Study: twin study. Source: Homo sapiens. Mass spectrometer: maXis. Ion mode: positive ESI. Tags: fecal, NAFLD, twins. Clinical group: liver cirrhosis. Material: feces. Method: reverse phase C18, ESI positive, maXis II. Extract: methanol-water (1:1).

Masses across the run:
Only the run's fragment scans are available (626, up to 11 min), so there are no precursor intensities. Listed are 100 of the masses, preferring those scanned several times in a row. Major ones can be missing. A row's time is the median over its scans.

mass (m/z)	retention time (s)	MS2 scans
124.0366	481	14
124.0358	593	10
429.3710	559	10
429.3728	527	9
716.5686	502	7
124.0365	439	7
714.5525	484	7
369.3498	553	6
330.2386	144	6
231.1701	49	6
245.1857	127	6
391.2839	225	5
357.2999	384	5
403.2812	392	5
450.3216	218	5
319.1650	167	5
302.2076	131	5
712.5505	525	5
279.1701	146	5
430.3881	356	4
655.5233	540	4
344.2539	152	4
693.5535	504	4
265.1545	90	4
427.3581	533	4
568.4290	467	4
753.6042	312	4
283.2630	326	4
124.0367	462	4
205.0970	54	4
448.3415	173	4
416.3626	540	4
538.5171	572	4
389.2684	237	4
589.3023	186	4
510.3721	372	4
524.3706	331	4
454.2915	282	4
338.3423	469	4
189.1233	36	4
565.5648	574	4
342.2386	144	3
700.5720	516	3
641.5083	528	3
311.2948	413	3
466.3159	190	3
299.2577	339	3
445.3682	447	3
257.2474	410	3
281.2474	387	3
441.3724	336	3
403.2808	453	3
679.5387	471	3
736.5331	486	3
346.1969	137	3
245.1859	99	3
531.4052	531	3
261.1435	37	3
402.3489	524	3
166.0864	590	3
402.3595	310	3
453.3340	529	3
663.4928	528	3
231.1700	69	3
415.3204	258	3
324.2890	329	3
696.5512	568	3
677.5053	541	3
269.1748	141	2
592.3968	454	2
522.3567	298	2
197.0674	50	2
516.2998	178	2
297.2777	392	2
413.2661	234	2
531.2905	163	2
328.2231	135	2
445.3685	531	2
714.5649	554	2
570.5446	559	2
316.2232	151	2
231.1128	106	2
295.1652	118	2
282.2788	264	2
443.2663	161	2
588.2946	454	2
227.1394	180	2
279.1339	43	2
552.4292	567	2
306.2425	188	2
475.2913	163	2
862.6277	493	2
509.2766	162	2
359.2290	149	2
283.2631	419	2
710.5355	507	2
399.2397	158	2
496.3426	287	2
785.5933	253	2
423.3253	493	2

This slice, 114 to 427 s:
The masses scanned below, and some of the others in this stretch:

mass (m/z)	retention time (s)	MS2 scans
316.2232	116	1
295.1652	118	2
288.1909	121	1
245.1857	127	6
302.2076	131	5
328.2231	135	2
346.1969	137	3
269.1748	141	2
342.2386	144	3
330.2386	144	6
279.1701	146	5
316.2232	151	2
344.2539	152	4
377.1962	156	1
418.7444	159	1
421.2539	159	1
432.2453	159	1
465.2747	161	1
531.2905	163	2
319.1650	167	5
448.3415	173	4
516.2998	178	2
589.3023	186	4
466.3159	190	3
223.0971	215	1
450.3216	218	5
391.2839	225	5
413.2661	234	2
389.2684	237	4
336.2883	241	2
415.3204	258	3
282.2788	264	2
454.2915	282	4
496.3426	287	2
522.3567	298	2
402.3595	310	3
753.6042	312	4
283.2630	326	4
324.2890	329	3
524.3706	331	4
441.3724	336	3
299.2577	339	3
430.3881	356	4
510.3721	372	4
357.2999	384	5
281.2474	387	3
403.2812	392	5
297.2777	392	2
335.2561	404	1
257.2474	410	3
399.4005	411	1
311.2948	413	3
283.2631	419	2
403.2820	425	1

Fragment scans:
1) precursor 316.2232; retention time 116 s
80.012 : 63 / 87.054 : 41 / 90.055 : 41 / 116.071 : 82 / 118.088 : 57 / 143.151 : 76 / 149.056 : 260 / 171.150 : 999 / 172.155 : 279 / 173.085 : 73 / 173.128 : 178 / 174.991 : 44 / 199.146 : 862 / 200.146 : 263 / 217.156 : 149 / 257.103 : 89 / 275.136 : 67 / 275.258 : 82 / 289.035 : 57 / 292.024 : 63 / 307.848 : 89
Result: Ion formula probably C15H30N3O4+. This scan alone may not settle the call.

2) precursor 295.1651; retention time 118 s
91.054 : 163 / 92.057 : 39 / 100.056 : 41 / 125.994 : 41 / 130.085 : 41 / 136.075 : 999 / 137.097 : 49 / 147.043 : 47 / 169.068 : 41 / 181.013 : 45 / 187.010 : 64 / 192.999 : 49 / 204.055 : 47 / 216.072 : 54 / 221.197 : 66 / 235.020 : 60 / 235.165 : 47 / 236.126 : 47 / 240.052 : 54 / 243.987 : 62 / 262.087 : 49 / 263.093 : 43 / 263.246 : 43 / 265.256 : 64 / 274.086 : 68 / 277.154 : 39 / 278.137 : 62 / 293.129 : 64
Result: Ion C15H23N2O4+, likely [M+H]+ of C15H22N2O4; structure open. Confidence 0.92.
Annotated peaks:
  278.137 C15H20NO4+ (loss of NH3)
  236.126 C13H18NO3+ (loss of C2H5NO)
  137.097 C9H13O+
  136.075 C8H10NO+
  130.085 C6H12NO2+
  91.054 C7H7+

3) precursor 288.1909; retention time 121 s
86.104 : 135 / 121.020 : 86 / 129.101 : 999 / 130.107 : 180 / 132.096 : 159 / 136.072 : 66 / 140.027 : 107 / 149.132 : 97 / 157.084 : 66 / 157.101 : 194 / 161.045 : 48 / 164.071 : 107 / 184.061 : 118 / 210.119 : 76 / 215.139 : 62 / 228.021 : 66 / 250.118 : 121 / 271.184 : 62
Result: Ion formula probably C13H26N3O4+. This scan alone may not settle the call. Confidence 0.71.
Annotated peaks:
  215.139 C10H19N2O3+ (loss of C3H7NO)
  157.101 C12H13+
  149.132 C11H17+
  136.072 C3H10N3O3+
  129.101 C6H13N2O+
Structure candidates for C13H25N3O4 [M+H]+, most likely first:
  0.12 Gly-Val-Ile, CCC(C)C(NC(=O)C(NC(=O)CN)C(C)C)C(=O)O
  0.07 Gly-Val-Leu, CC(C)CC(NC(=O)C(NC(=O)CN)C(C)C)C(=O)O
  0.81 none of these

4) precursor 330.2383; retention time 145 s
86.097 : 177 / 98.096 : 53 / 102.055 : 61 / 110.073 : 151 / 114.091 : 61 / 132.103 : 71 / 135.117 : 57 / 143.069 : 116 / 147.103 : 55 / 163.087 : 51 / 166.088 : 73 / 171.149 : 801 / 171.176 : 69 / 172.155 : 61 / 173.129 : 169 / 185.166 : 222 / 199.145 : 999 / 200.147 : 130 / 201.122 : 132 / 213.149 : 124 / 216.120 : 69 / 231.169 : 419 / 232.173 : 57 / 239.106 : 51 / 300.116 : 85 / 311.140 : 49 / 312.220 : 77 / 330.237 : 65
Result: Ion C16H32N3O4+, likely [M+H]+ of C16H31N3O4; structure open. Confidence 0.95.
Annotated peaks:
  330.237 C16H32N3O4+ precursor
  231.169 C11H23N2O3+ (loss of C5H9NO)
  213.149 C12H21O3+
  201.122 C9H17N2O3+
  199.145 C10H19N2O2+
  173.129 C8H17N2O2+
  171.149 C9H19N2O+
  163.087 C9H11N2O+
  143.069 C7H11O3+
  135.117 C10H15+
  114.091 C6H12NO+
  102.055 C4H8NO2+
  98.096 C6H12N+
  86.097 C5H12N+
Structure candidates for C16H31N3O4 [M+H]+, most likely first:
  0.16 Val-Val-Ile, CCC(C)C(NC(=O)C(NC(=O)C(N)C(C)C)C(C)C)C(=O)O
  0.12 Val-Val-Leu, CC(C)CC(NC(=O)C(NC(=O)C(N)C(C)C)C(C)C)C(=O)O
  0.72 none of these

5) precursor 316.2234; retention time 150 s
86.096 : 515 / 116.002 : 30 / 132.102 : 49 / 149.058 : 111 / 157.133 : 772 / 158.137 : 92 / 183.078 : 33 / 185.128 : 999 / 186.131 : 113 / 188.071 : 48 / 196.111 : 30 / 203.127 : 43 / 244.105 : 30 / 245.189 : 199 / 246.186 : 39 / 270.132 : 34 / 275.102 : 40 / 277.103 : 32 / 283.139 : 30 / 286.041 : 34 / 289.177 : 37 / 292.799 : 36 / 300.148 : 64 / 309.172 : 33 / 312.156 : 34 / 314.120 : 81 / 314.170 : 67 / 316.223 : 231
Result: Ion C15H30N3O4+, likely [M+H]+ of C15H29N3O4; structure open. Confidence 0.95.
Annotated peaks:
  316.223 C15H30N3O4+ precursor
  245.189 C15H23N3+•
  203.127 C10H19O4+
  185.128 C9H17N2O2+
  157.133 C8H17N2O+
  149.058 C7H7N3O+•
  132.102 C6H14NO2+
  86.096 C5H12N+
Structure candidates for C15H29N3O4 [M+H]+, most likely first:
  0.07 Ala-Leu-Leu, CC(C)CC(NC(=O)C(CC(C)C)NC(=O)C(C)N)C(=O)O
  0.04 Ala-Ile-Leu, CCC(C)C(NC(=O)C(C)N)C(=O)NC(CC(C)C)C(=O)O
  0.04 Ala-Ile-Ile, CCC(C)C(NC(=O)C(NC(=O)C(C)N)C(C)CC)C(=O)O
  0.04 Ala-Leu-Ile, CCC(C)C(NC(=O)C(CC(C)C)NC(=O)C(C)N)C(=O)O
  0.81 none of these

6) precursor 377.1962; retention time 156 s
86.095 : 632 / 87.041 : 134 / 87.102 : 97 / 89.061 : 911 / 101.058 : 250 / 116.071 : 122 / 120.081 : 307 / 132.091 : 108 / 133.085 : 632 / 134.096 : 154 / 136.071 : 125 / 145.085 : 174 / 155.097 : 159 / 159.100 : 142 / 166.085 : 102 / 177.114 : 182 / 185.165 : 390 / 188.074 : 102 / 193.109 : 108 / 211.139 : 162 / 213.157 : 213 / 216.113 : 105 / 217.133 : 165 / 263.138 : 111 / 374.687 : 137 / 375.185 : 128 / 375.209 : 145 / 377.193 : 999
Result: By mass alone: 134.096 C9H12N+, 120.081 C8H10N+, 116.071 C5H10NO2+. No confident formula. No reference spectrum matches.

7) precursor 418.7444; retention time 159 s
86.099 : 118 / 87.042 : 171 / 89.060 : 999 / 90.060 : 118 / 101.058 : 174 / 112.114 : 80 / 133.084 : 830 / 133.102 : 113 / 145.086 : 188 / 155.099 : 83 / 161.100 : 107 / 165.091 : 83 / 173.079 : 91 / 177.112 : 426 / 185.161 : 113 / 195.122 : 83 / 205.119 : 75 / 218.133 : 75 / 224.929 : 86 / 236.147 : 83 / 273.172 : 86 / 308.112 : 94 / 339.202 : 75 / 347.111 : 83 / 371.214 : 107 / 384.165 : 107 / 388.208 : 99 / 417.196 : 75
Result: By mass alone: 145.086 C7H13O3+, 89.060 C4H9O2+. No confident formula. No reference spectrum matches.

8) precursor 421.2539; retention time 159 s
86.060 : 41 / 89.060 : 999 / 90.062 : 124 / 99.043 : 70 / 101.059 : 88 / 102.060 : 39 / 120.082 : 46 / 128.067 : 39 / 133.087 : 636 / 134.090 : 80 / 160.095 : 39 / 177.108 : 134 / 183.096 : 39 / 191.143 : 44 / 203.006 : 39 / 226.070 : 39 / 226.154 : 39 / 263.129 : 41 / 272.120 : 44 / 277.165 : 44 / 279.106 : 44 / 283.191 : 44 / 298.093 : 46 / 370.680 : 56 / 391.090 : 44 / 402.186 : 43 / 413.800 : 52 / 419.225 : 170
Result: Ion formula probably C19H37N2O8+.

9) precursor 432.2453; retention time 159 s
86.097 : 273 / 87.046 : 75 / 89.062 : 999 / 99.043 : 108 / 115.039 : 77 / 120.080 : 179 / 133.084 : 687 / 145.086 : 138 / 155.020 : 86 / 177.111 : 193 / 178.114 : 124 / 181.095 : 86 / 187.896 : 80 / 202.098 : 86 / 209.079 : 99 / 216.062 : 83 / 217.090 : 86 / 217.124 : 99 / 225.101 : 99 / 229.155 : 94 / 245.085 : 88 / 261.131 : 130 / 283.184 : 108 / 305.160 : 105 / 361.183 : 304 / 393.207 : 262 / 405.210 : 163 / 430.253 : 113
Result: By mass alone: 145.086 C7H13O3+, 120.080 C8H10N+, 115.039 C5H7O3+, 86.097 C5H12N+. No confident formula. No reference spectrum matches.

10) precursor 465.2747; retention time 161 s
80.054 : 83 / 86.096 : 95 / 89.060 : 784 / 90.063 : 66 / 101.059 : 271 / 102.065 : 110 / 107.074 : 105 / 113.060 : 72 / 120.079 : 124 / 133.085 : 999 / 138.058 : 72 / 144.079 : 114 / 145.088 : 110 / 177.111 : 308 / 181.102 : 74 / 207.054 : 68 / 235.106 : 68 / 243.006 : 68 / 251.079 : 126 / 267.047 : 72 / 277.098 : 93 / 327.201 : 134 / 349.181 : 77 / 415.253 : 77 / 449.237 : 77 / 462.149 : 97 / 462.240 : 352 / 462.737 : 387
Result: By mass alone: 113.060 C6H9O2+, 102.065 C3H8N3O+, 89.060 C4H9O2+, 86.096 C5H12N+. No confident formula. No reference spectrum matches.

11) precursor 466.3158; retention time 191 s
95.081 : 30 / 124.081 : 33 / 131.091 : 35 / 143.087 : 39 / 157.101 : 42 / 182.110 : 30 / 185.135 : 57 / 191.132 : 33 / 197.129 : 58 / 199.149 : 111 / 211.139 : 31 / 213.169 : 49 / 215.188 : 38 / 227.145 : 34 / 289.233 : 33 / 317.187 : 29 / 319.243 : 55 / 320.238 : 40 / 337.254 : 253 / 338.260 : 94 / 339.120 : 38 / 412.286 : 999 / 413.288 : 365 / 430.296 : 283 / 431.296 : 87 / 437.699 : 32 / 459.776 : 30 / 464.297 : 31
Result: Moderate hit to glycocholic acid, CC(CCC(=O)NCC(=O)O)C1CCC2C3C(O)CC4CC(O)CCC4(C)C3CC(O)C12C; C26H43NO6 as [M+H]+. The formula is firmer than the structure.
Annotated peaks:
  430.296 C26H40NO4+ (loss of 2 H2O)
  412.286 C26H38NO3+ (loss of 3 H2O)
  319.243 C24H31+
  199.149 C15H19+
  157.101 C12H13+

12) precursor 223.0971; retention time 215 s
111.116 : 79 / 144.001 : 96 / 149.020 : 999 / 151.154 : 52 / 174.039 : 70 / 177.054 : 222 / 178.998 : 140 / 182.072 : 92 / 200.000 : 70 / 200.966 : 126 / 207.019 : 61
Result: Tentatively Diethyl phthalate, CCOC(=O)c1ccccc1C(=O)OCC (C12H14O4, [M+H]+). Some main peaks are unassigned, so the spectrum may be mixed.

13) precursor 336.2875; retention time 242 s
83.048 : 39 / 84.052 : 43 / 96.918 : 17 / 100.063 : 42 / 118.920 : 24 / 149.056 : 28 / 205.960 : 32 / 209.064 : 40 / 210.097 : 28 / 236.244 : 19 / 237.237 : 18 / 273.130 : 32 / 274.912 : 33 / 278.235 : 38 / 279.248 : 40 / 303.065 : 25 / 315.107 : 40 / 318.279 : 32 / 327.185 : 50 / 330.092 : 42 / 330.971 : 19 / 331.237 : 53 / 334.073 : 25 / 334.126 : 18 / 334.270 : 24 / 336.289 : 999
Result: Ion formula probably C21H38NO2+. This scan alone may not settle the call.

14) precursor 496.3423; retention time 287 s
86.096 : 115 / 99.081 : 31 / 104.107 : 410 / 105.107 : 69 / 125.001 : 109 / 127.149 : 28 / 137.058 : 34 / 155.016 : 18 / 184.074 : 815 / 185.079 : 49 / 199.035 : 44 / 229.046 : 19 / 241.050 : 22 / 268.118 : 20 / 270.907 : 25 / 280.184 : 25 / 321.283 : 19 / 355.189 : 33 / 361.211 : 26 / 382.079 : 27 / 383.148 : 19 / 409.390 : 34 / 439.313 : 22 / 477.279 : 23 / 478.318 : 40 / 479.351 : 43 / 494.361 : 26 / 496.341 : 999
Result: C24H50NO7P, [M+H]+: LPC 16:0 or an isomer (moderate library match). Branching and the place of the chain on the backbone are not determined.
Annotated peaks:
  496.341 C24H51NO7P+ precursor
  104.107 C5H14NO+
  86.096 C5H12N+

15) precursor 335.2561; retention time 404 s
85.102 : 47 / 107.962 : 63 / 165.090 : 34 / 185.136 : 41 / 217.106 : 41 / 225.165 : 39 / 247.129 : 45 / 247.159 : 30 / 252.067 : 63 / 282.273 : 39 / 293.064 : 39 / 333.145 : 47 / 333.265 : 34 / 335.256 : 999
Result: Ion formula C19H36NaO3+; adduct and structure open. This ion alone may not settle the call.

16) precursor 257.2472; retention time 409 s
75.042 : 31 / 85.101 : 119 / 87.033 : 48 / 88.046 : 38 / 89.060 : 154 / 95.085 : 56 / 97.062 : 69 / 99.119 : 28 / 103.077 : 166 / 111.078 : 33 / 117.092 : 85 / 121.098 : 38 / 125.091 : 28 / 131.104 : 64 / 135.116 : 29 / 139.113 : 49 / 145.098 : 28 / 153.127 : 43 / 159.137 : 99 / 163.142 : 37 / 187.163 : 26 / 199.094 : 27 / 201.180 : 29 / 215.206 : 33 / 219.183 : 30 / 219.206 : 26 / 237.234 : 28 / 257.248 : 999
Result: Ion formula C16H33O2+; adduct and structure open.

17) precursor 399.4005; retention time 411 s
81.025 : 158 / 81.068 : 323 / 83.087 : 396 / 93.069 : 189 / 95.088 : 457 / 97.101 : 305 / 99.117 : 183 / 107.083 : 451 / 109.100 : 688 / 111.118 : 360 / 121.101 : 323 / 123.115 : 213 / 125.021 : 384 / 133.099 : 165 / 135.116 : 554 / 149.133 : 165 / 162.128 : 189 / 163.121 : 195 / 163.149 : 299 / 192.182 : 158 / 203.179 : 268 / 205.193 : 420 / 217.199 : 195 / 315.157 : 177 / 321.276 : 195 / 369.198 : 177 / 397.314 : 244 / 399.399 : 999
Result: Ion formula probably C29H51+. This scan alone may not settle the call. Some main peaks are unassigned, so the spectrum may be mixed.

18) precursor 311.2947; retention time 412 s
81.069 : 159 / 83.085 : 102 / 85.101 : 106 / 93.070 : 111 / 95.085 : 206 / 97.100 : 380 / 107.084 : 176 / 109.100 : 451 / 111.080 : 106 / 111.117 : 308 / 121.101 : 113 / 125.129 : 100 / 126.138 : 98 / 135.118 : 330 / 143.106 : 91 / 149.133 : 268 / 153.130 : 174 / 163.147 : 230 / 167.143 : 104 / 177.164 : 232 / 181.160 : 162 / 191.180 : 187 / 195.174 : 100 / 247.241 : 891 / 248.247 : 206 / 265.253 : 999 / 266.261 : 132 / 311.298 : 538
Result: Mass differences fit C2H6O to 265.253. By mass alone: 111.117 C8H15+, 95.085 C7H11+, 93.070 C7H9+, 85.101 C6H13+, 83.085 C6H11+. No confident formula. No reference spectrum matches.

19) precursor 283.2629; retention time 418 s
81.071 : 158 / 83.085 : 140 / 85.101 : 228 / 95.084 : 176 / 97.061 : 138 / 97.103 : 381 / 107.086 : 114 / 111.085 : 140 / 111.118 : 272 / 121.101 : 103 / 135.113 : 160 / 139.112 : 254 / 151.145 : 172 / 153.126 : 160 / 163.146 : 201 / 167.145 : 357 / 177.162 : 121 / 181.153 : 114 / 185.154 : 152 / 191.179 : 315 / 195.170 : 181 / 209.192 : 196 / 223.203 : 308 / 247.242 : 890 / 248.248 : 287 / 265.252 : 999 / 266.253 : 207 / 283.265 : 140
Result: Ion formula C18H35O2+; adduct and structure open. This scan alone may not settle the call.

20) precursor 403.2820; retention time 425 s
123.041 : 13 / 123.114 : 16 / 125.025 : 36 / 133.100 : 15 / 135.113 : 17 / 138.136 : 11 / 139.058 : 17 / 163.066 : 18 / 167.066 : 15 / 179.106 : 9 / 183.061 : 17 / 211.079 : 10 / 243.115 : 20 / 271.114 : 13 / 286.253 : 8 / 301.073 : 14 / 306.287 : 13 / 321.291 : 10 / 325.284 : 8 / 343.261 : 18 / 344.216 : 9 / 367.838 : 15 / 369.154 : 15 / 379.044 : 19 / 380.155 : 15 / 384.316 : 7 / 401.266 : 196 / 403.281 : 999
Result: Ion formula probably C23H40NaO4+.

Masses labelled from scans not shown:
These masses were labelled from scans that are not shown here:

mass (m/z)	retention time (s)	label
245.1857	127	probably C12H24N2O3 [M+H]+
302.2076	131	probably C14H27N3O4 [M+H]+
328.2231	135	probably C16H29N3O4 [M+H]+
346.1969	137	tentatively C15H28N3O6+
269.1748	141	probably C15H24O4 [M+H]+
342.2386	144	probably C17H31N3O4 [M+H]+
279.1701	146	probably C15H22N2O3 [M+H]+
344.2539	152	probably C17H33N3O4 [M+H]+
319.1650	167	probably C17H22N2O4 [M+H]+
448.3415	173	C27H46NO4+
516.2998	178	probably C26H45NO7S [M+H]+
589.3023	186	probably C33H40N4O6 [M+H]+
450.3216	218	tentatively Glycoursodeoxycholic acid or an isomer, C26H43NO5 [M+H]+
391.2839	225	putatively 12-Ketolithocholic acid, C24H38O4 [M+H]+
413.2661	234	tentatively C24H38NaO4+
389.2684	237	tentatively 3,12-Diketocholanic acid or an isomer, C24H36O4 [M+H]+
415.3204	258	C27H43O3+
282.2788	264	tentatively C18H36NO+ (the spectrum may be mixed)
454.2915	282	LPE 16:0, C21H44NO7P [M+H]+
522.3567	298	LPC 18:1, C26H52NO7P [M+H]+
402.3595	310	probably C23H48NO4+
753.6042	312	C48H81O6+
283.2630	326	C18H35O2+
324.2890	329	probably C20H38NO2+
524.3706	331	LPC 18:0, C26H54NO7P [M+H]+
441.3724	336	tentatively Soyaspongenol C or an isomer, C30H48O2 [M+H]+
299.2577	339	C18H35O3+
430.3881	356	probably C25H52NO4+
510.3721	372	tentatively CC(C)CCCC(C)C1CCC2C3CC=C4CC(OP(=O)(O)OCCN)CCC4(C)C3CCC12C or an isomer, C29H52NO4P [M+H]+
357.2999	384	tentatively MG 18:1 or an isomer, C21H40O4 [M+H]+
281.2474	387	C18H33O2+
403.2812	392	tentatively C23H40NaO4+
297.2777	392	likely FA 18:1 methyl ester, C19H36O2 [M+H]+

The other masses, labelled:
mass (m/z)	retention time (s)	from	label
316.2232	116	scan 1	tentatively C15H30N3O4+
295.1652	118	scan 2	probably C15H22N2O4 [M+H]+
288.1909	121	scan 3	tentatively C13H26N3O4+
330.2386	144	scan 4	probably C16H31N3O4 [M+H]+
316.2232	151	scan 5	probably C15H29N3O4 [M+H]+
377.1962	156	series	likely an ethoxylated polymer, in a series with steps of C2H4O
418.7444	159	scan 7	unassigned
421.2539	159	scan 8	tentatively C19H37N2O8+
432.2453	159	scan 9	unassigned
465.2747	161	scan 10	unassigned
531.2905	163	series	likely an ethoxylated polymer, in a series with steps of C2H4O
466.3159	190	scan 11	tentatively glycocholic acid or an isomer, C26H43NO6 [M+H]+
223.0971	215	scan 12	tentatively Diethyl phthalate, C12H14O4 [M+H]+ (the spectrum may be mixed), usually a lab contaminant
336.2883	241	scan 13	tentatively C21H38NO2+
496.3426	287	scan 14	tentatively LPC 16:0 or an isomer, C24H50NO7P [M+H]+
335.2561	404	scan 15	probably C19H36NaO3+
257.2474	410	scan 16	probably C16H33O2+
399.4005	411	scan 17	tentatively C29H51+ (the spectrum may be mixed)
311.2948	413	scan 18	unassigned
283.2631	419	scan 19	probably C18H35O2+
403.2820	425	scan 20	tentatively C23H40NaO4+